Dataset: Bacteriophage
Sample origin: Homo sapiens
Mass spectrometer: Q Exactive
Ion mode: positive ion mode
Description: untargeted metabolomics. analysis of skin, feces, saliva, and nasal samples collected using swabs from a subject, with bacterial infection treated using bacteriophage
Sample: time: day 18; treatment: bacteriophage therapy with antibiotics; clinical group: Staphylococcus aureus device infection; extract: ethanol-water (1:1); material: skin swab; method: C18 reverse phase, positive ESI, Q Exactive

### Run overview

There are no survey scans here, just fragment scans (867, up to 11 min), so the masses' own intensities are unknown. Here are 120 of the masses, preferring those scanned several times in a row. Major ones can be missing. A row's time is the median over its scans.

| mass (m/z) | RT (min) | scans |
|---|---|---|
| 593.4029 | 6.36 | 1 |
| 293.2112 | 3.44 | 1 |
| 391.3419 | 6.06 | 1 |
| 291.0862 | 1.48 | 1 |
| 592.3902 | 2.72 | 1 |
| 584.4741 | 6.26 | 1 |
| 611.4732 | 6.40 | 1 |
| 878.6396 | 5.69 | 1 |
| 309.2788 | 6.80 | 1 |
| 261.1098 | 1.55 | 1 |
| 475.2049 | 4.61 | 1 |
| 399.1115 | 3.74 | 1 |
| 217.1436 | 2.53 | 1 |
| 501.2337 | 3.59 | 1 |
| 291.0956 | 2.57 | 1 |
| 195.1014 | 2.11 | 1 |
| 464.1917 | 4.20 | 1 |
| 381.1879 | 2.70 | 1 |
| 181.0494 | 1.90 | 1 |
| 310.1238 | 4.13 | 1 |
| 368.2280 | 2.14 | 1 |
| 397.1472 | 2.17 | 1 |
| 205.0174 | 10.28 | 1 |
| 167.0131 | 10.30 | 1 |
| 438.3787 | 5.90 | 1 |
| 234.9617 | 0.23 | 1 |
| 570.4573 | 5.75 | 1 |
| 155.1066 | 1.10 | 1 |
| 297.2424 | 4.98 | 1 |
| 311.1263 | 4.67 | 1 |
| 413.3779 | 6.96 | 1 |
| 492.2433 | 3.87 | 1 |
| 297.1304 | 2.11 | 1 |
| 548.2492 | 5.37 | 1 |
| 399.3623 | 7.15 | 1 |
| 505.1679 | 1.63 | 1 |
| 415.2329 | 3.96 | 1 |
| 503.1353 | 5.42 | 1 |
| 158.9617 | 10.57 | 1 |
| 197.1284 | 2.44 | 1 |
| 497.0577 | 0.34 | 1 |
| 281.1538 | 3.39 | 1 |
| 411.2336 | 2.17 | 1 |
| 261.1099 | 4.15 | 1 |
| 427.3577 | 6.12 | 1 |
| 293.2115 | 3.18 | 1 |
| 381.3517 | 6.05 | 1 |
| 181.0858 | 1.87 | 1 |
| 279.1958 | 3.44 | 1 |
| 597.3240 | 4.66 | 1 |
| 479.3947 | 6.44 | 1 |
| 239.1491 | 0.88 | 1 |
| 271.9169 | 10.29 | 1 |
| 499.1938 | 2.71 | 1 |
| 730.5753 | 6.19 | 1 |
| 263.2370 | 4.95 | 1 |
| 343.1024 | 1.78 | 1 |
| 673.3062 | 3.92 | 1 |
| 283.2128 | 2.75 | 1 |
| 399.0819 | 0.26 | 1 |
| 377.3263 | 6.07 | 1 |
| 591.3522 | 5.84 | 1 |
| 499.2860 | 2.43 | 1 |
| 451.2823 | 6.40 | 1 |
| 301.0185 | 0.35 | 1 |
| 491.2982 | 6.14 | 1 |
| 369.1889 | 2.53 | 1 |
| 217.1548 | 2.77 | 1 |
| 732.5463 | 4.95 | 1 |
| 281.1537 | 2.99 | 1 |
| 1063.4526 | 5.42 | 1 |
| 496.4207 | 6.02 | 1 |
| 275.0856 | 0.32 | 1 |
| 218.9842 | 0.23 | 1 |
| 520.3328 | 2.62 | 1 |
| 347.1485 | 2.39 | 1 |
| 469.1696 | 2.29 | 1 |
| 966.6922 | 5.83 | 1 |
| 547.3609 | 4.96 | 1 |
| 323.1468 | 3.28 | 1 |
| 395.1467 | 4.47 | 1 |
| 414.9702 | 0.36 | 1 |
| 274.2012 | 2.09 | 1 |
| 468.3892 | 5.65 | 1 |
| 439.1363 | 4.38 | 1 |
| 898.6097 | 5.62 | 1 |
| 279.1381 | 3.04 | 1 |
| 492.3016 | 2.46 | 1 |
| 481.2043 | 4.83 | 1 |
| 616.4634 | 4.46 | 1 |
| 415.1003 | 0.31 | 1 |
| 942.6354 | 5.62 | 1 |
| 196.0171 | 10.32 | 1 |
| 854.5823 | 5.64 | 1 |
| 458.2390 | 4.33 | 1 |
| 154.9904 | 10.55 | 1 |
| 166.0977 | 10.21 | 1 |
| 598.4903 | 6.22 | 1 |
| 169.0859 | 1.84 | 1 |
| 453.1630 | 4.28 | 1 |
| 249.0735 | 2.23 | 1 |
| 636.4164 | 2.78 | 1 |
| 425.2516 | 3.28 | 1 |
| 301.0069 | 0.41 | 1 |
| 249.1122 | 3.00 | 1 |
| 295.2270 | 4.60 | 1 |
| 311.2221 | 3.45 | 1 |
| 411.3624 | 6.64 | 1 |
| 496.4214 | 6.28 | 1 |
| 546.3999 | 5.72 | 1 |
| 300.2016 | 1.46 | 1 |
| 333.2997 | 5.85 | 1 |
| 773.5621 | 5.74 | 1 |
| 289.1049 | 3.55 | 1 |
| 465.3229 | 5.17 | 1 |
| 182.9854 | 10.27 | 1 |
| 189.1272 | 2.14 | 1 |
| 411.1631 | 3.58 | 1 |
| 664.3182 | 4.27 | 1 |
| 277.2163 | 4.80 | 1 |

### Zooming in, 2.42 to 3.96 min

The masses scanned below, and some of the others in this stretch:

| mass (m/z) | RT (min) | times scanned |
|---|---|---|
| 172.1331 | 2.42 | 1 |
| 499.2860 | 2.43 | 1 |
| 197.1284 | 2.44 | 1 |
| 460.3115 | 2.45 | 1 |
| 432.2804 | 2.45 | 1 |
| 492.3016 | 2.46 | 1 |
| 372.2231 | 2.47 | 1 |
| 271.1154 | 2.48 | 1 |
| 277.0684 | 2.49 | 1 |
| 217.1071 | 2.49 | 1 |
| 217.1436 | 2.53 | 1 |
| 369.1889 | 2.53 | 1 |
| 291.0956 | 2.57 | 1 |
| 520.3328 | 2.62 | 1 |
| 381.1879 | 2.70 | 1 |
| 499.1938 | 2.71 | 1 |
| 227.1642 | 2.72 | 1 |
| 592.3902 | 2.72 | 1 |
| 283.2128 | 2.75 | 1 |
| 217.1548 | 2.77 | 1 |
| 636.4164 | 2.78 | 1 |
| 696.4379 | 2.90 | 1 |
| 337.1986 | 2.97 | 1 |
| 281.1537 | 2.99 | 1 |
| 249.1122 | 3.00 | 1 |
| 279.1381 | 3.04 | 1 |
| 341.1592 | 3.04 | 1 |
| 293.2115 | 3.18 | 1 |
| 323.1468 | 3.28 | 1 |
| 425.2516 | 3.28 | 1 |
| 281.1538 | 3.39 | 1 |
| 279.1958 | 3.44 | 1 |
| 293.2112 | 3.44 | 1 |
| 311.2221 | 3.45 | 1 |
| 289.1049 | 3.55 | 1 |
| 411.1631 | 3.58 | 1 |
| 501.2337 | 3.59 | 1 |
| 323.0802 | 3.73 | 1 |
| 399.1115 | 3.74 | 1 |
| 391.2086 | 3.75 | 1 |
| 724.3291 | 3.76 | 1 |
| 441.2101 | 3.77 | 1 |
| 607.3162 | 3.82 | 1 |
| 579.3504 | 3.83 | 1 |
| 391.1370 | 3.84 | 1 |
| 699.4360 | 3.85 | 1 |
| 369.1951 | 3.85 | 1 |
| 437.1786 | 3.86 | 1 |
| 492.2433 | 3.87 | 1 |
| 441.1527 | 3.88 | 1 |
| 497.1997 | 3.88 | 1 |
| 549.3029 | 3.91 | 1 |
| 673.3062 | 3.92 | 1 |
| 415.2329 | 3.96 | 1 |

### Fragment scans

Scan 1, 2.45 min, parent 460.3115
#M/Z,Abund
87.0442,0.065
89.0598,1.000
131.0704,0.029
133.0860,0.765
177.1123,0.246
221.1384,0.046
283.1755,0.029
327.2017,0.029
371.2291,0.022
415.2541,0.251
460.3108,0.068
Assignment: [M+NH4]+ of C20H42O10; best candidate, uncertain: PEG-10EO, CCOCCOCCOCCOCCOCCOCCOCCOCCOCCO. Likely class: Organooxygen compounds.
Fragment ions:
- 87.0442 = C4H7O2+
- 89.0598 = C4H9O2+
- 133.0860 = C6H13O3+
- 177.1123 = C8H17O4+
- 221.1384 = C10H21O5+
- 415.2541 = C18H39O10+
- 460.3108 = precursor
Structure candidates for C20H42O10 [M+NH4]+, most likely first:
- PEG-10EO, CCOCCOCCOCCOCCOCCOCCOCCOCCOCCO: 0.55
- not listed: 0.45

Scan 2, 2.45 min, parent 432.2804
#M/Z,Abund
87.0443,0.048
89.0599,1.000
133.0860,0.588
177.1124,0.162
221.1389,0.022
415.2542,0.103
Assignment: Likely Nonaethylene glycol, OCCOCCOCCOCCOCCOCCOCCOCCOCCO (C18H38O10, [M+NH4]+). Likely class: Organooxygen compounds.
Fragment ions:
- 87.0443 = C4H7O2+
- 89.0599 = C4H9O2+ (piece *CCOCCO)
- 133.0860 = C6H13O3+ (piece *CCOCCOCCO)
- 177.1124 = C8H17O4+ (piece *CCOCCOCCOCCO)
- 415.2542 = C18H39O10+
Structure candidates for C18H38O10 [M+NH4]+, most likely first:
- Nonaethylene glycol, OCCOCCOCCOCCOCCOCCOCCOCCOCCO: 0.88
- not listed: 0.12

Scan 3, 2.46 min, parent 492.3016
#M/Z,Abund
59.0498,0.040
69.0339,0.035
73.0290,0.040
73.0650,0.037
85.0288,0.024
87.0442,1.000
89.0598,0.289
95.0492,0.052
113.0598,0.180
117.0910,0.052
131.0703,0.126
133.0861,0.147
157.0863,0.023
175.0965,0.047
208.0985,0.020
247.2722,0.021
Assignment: [M+NH4]+ of C20H42O12; a weak lead is OCCOCCOCCOCCOCCOOCCOCCOCCOCCOCCO or something close to it. Likely class: Organooxygen compounds.
Fragment ions:
- 59.0498 = C3H7O+
- 73.0290 = C3H5O2+
- 87.0442 = C4H7O2+
- 89.0598 = C4H9O2+
- 95.0492 = C6H7O+
- 113.0598 = C6H9O2+
- 117.0910 = C6H13O2+
- 131.0703 = C6H11O3+
- 133.0861 = C6H13O3+
- 175.0965 = C8H15O4+
Structure candidates for C20H42O12 [M+NH4]+, most likely first:
- OCCOCCOCCOCCOCCOOCCOCCOCCOCCOCCO: 0.20
- not listed: 0.80

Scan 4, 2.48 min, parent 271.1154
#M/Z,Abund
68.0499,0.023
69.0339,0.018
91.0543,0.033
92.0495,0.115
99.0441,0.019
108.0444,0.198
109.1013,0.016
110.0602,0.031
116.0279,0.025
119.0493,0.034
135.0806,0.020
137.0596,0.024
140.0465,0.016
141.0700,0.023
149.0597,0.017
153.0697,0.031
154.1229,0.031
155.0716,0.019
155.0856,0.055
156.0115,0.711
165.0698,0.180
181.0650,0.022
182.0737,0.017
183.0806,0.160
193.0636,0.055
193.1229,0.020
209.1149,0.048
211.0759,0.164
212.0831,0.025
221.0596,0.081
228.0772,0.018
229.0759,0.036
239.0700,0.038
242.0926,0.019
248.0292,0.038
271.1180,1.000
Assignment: By mass alone: 155.0856 C12H11+, 108.0444 C6H6NO+, 92.0495 C6H6N+.

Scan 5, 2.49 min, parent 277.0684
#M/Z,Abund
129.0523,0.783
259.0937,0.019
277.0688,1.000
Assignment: [M+Na]+ of C12H14O6; best candidate, uncertain: 2-[2-(2-hydroxyethoxy)ethoxycarbonyl]benzoic acid, O=C(O)c1ccccc1C(=O)OCCOCCO. Likely class: Benzene and substituted derivatives.
Fragment ions:
- 129.0523 = C4H10NaO3+
- 277.0688 = precursor
Structure candidates for C12H14O6 [M+Na]+, most likely first:
- 2-[2-(2-hydroxyethoxy)ethoxycarbonyl]benzoic acid, O=C(O)c1ccccc1C(=O)OCCOCCO: 0.56
- not listed: 0.44

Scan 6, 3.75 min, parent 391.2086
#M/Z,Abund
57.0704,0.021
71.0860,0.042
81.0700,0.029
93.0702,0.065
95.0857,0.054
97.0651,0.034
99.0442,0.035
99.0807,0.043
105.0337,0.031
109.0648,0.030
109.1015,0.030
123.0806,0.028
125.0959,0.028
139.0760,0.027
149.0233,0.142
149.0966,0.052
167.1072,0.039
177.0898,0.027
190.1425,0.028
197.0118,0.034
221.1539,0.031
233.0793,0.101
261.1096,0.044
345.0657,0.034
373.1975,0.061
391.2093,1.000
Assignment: Ion formula probably C20H32NaO6+.
Fragment ions:
- 57.0704 = C4H9+
- 71.0860 = C5H11+
- 81.0700 = C6H9+
- 93.0702 = C7H9+
- 95.0857 = C7H11+
- 97.0651 = C6H9O+
- 99.0442 = C5H7O2+
- 99.0807 = C6H11O+
- 105.0337 = C7H5O+
- 109.0648 = C7H9O+
- 109.1015 = C8H13+
- 123.0806 = C8H11O+
- 125.0959 = C8H13O+
- 139.0760 = C8H11O2+
- 149.0233 = C8H5O3+
- 149.0966 = C10H13O+
- 167.1072 = C10H15O2+
- 221.1539 = C14H21O2+
- 233.0793 = C11H14NaO4+
- 261.1096 = C13H18NaO4+
- 391.2093 = precursor

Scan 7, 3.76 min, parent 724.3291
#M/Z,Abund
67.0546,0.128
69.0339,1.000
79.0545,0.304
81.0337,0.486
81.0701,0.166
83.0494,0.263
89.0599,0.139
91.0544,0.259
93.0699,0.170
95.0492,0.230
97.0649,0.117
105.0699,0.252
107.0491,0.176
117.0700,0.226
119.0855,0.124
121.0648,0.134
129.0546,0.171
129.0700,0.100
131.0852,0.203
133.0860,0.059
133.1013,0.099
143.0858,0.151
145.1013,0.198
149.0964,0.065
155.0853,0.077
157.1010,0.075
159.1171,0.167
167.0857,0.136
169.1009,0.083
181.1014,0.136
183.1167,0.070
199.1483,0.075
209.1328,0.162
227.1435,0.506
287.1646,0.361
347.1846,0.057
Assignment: By mass alone: 169.1009 C13H13+, 159.1171 C12H15+, 157.1010 C12H13+, 155.0853 C12H11+, 149.0964 C10H13O+, 145.1013 C11H13+, 143.0858 C11H11+, 133.1013 C10H13+, 133.0860 C6H13O3+, 131.0852 C10H11+, 129.0700 C10H9+, 129.0546 C6H9O3+, 121.0648 C8H9O+, 119.0855 C9H11+, 117.0700 C9H9+, 107.0491 C7H7O+, 105.0699 C8H9+, 97.0649 C6H9O+, 95.0492 C6H7O+, 93.0699 C7H9+, 91.0544 C7H7+, 89.0599 C4H9O2+, 83.0494 C5H7O+, 81.0701 C6H9+, 81.0337 C5H5O+, 79.0545 C6H7+, 69.0339 C4H5O+, 67.0546 C5H7+. Possible markers: 91.0544 (benzyl or tropylium).

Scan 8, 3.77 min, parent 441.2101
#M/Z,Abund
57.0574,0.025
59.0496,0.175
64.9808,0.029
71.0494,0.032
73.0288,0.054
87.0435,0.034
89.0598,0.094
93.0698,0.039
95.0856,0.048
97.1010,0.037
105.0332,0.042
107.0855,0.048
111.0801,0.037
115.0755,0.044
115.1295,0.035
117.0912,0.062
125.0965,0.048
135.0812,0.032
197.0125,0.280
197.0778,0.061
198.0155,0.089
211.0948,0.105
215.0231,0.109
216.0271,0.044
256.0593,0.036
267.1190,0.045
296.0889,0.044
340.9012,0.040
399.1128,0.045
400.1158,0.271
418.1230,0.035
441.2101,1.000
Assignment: Ion formula probably C20H34NaO9+.

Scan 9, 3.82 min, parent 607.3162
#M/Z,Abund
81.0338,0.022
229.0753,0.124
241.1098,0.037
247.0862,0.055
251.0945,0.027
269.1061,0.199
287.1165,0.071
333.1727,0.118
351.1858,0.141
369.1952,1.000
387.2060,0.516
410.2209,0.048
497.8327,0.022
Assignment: Tentative formulas, best first: C30H47N4O7S+ 0.15.

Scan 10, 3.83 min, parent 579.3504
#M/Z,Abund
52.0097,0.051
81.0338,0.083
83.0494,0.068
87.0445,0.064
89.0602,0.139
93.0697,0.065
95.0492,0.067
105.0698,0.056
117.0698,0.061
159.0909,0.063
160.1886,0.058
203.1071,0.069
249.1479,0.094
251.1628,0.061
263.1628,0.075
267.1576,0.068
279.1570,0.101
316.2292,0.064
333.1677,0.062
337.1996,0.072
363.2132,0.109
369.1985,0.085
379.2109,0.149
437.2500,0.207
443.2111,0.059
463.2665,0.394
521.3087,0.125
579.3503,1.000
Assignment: By mass alone: 117.0698 C9H9+, 105.0698 C8H9+, 95.0492 C6H7O+, 93.0697 C7H9+, 89.0602 C4H9O2+, 87.0445 C4H7O2+, 83.0494 C5H7O+, 81.0338 C5H5O+. Possible markers: 89.0602 (polyethylene glycol unit).

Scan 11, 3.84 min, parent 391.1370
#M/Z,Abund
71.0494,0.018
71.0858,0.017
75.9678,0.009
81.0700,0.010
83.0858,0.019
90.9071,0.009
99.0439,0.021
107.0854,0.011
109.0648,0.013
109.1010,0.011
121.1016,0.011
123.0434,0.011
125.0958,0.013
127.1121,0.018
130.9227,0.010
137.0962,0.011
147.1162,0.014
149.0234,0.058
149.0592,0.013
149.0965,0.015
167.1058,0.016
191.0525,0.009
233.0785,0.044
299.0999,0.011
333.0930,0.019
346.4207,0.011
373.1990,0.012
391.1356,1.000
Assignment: Ion formula probably C18H24NaO8+.
Fragment ions:
- 71.0494 = C4H7O+
- 71.0858 = C5H11+
- 81.0700 = C6H9+
- 83.0858 = C6H11+
- 99.0439 = C5H7O2+
- 107.0854 = C8H11+
- 109.0648 = C7H9O+
- 109.1010 = C8H13+
- 121.1016 = C9H13+
- 123.0434 = C7H7O2+
- 125.0958 = C8H13O+
- 127.1121 = C8H15O+
- 137.0962 = C9H13O+
- 147.1162 = C11H15+
- 149.0234 = C8H5O3+
- 149.0592 = C9H9O2+
- 149.0965 = C10H13O+
- 191.0525 = C5H12NaO6+
- 233.0785 = C11H14NaO4+
- 391.1356 = precursor

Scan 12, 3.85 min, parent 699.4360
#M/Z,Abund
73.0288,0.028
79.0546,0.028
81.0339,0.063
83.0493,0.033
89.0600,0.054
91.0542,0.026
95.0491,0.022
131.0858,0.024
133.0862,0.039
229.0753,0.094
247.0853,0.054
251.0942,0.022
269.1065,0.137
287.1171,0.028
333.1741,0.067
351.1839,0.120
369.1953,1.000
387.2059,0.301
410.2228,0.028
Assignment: By mass alone: 89.0600 C4H9O2+, 81.0339 C5H5O+.

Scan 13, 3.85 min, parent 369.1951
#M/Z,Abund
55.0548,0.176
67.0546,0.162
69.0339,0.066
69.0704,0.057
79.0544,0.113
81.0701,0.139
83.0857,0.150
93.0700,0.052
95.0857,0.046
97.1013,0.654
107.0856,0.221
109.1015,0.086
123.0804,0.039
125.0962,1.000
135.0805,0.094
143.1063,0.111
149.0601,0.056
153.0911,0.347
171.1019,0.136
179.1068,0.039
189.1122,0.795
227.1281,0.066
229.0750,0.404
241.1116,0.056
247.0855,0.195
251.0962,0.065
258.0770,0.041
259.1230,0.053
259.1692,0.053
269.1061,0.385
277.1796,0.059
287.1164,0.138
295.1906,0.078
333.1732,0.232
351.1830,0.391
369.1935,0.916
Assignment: Tentative formulas, best first: C16H33O7S+ 0.66. The first would be C16H32O7S as [M+H]+. Under C16H33O7S+: assigned product ions: 351.1830 C16H31O6S+, 333.1732 C16H29O5S+, 287.1164 C10H23O7S+, 269.1061 C10H21O6S+, 241.1116 C9H21O5S+, 229.0750 C7H17O6S+, 189.1122 C9H17O4+, 171.1019 C9H15O3+, 153.0911 C9H13O2+, 149.0601 C9H9O2+, 143.1063 C8H15O2+, 135.0805 C9H11O+, 125.0962 C8H13O+, 109.1015 C8H13+, 107.0856 C8H11+, 97.1013 C7H13+, 95.0857 C7H11+, 93.0700 C7H9+, 83.0857 C6H11+, 81.0701 C6H9+, 79.0544 C6H7+, 69.0704 C5H9+, 69.0339 C4H5O+, 67.0546 C5H7+, 55.0548 C4H7+. Neutral losses: 2 H2O to 333.1732.

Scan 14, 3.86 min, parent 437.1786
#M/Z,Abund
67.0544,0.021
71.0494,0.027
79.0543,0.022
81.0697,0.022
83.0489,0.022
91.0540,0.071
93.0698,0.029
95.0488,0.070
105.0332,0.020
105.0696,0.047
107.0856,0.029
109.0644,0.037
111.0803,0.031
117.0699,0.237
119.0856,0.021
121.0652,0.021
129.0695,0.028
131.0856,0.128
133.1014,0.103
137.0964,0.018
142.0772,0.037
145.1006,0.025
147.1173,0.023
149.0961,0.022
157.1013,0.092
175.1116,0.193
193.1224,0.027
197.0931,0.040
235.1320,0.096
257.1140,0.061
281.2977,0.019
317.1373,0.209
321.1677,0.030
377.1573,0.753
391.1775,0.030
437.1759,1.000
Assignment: Neutral losses: C2H4O2 to 377.1573. By mass alone: 157.1013 C12H13+, 133.1014 C10H13+, 131.0856 C10H11+, 117.0699 C9H9+, 105.0696 C8H9+, 95.0488 C6H7O+, 91.0540 C7H7+.

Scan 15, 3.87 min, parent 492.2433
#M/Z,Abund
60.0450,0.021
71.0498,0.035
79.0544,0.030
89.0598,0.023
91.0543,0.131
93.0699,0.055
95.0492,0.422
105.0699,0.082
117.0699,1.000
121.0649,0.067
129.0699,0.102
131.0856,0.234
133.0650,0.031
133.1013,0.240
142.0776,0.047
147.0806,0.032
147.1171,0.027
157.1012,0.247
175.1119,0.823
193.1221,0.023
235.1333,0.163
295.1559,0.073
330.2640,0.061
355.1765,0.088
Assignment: Ion C22H38NO11+, likely [M+NH4]+ of C22H34O11; structure open.
Fragment ions:
- 91.0543 = C7H7+
- 93.0699 = C7H9+
- 95.0492 = C6H7O+
- 105.0699 = C8H9+
- 117.0699 = C9H9+
- 121.0649 = C8H9O+
- 129.0699 = C10H9+
- 131.0856 = C10H11+
- 133.1013 = C10H13+
- 157.1012 = C12H13+
- 175.1119 = C12H15O+
- 235.1333 = C14H19O3+
- 330.2640 = C18H36NO4+
- 355.1765 = C18H27O7+

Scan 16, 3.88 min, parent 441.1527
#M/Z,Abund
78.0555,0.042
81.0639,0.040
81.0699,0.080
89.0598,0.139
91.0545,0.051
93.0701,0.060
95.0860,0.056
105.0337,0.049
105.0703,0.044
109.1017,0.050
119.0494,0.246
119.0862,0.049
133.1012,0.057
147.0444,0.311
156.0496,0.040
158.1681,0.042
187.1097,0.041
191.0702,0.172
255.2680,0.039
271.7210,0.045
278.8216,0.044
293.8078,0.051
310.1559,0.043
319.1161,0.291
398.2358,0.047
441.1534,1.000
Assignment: Ion C22H26NaO8+, likely [M+Na]+ of C22H26O8; structure open.
Fragment ions:
- 81.0699 = C6H9+
- 89.0598 = C4H9O2+
- 91.0545 = C7H7+
- 93.0701 = C7H9+
- 95.0860 = C7H11+
- 105.0337 = C7H5O+
- 105.0703 = C8H9+
- 109.1017 = C8H13+
- 119.0494 = C8H7O+
- 119.0862 = C9H11+
- 133.1012 = C10H13+
- 147.0444 = C9H7O2+
- 187.1097 = C11H16NaO+
- 191.0702 = C11H11O3+
- 310.1559 = C20H22O3+•
- 319.1161 = C15H20NaO6+
- 441.1534 = precursor

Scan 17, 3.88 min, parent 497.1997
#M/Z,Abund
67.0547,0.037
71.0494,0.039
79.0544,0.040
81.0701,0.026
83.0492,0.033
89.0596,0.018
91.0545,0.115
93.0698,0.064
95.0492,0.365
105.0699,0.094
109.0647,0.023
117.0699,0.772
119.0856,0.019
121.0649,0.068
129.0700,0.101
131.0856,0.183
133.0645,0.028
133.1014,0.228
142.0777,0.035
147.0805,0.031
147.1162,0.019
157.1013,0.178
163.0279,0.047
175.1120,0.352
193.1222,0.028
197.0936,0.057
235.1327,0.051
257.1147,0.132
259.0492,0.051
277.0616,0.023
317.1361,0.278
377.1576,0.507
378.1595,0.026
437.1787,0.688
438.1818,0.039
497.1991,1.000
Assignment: Elutes with scan 15, and together they fit one molecule, C22H34O11, as [M+NH4]+ there and [M+Na]+ here. So this ion is probably C22H34NaO11+.
Fragment ions:
- 67.0547 = C5H7+
- 71.0494 = C4H7O+
- 79.0544 = C6H7+
- 83.0492 = C5H7O+
- 91.0545 = C7H7+
- 93.0698 = C7H9+
- 95.0492 = C6H7O+
- 105.0699 = C8H9+
- 117.0699 = C9H9+
- 121.0649 = C8H9O+
- 129.0700 = C10H9+
- 131.0856 = C10H11+
- 133.1014 = C10H13+
- 157.1013 = C12H13+
- 175.1120 = C12H15O+
- 197.0936 = C12H14NaO+
- 235.1327 = C14H19O3+
- 257.1147 = C14H18NaO3+
- 317.1361 = C16H22NaO5+
- 377.1576 = C18H26NaO7+
- 437.1787 = C20H30NaO9+
- 497.1991 = precursor

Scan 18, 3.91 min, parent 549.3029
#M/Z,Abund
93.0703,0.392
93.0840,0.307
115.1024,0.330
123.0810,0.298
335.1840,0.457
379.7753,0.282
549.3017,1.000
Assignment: Ion formula probably C28H46NaO9+. This scan alone may not settle the call.
Fragment ions:
- 93.0703 = C7H9+
- 123.0810 = C8H11O+
- 335.1840 = C17H28NaO5+
- 549.3017 = precursor

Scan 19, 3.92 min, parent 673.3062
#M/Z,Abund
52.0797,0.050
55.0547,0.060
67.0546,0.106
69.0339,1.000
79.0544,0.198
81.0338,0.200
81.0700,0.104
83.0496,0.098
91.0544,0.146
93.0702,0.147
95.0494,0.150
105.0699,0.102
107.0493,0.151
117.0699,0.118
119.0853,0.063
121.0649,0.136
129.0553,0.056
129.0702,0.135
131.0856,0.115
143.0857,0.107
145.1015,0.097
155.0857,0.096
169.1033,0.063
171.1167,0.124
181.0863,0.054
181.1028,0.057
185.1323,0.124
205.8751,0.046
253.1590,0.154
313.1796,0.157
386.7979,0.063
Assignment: Tentative formulas, best first: C32H49O15+ 0.80. The first would be C32H48O15 as [M+H]+. Under C32H49O15+: fragment formulas: 313.1796 C20H25O3+, 253.1590 C18H21O+, 185.1323 C14H17+, 181.0863 C10H13O3+, 171.1167 C13H15+, 155.0857 C12H11+, 145.1015 C11H13+, 143.0857 C11H11+, 131.0856 C10H11+, 129.0702 C10H9+, 129.0553 C6H9O3+, 121.0649 C8H9O+, 119.0853 C9H11+, 117.0699 C9H9+, 107.0493 C7H7O+, 105.0699 C8H9+, 95.0494 C6H7O+, 93.0702 C7H9+, 91.0544 C7H7+, 83.0496 C5H7O+, 81.0700 C6H9+, 81.0338 C5H5O+, 79.0544 C6H7+, 69.0339 C4H5O+, 67.0546 C5H7+, 55.0547 C4H7+.

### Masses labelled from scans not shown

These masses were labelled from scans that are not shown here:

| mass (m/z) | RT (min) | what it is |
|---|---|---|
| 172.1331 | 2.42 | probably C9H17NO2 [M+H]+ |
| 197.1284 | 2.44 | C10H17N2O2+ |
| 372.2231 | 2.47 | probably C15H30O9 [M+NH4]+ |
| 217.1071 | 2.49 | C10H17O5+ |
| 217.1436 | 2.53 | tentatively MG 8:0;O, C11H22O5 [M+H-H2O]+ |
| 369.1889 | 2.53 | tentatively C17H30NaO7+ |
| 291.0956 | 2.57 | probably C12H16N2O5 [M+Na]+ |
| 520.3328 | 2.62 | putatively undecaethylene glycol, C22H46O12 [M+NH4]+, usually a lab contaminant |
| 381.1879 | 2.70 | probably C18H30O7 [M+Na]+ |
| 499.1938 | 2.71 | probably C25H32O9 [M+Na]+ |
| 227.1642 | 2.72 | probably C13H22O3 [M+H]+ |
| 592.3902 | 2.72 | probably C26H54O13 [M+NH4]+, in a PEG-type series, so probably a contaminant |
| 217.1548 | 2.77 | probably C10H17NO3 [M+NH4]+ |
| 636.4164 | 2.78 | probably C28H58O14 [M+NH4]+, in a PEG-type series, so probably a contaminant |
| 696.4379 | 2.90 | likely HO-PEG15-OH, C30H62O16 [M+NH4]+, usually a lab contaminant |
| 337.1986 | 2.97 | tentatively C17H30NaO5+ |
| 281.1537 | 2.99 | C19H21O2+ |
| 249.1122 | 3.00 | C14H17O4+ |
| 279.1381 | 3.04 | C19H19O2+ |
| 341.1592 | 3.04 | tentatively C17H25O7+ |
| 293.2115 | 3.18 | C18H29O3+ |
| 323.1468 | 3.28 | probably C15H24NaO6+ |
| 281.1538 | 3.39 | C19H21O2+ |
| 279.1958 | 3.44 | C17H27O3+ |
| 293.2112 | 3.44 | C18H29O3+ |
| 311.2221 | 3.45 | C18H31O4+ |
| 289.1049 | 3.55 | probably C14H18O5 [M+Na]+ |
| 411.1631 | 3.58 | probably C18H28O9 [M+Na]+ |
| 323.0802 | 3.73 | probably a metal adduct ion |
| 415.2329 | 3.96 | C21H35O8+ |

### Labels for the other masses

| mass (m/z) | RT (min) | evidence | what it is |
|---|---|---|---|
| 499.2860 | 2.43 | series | likely an ethoxylated polymer, one of a series with steps of C2H4O |
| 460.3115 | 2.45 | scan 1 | tentatively PEG-10EO, C20H42O10 [M+NH4]+, usually a lab contaminant |
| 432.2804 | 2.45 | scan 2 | likely Nonaethylene glycol, C18H38O10 [M+NH4]+, usually a lab contaminant |
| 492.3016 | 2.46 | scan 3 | tentatively OCCOCCOCCOCCOCCOOCCOCCOCCOCCOCCO or an isomer, C20H42O12 [M+NH4]+, usually a lab contaminant |
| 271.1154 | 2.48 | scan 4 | unlabelled |
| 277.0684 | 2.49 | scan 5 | tentatively 2-[2-(2-hydroxyethoxy)ethoxycarbonyl]benzoic acid, C12H14O6 [M+Na]+, usually a lab contaminant |
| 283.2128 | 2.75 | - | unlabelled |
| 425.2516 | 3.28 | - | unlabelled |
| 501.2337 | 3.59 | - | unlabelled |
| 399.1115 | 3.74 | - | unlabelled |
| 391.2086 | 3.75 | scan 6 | tentatively C20H32NaO6+ |
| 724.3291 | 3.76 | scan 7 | unlabelled |
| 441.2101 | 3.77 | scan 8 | tentatively C20H34NaO9+ |
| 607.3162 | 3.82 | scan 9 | unlabelled |
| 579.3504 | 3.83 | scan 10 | unlabelled |
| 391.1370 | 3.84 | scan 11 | tentatively C18H24NaO8+ |
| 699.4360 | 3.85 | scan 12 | unlabelled |
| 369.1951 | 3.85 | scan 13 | unlabelled |
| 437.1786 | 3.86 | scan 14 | unlabelled |
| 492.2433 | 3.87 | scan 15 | probably C22H34O11 [M+NH4]+ |
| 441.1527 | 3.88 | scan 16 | probably C22H26O8 [M+Na]+ |
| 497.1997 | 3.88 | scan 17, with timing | probably [M+Na]+ of the molecule that gives 492.2433 (C22H34O11) |
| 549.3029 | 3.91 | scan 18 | tentatively C28H46NaO9+ |
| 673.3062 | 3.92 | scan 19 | unlabelled |

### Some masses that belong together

- At 3.87 min, 2 masses probably come from one molecule, C22H34O11: 492.2433 [M+NH4]+ and 497.1997 [M+Na]+.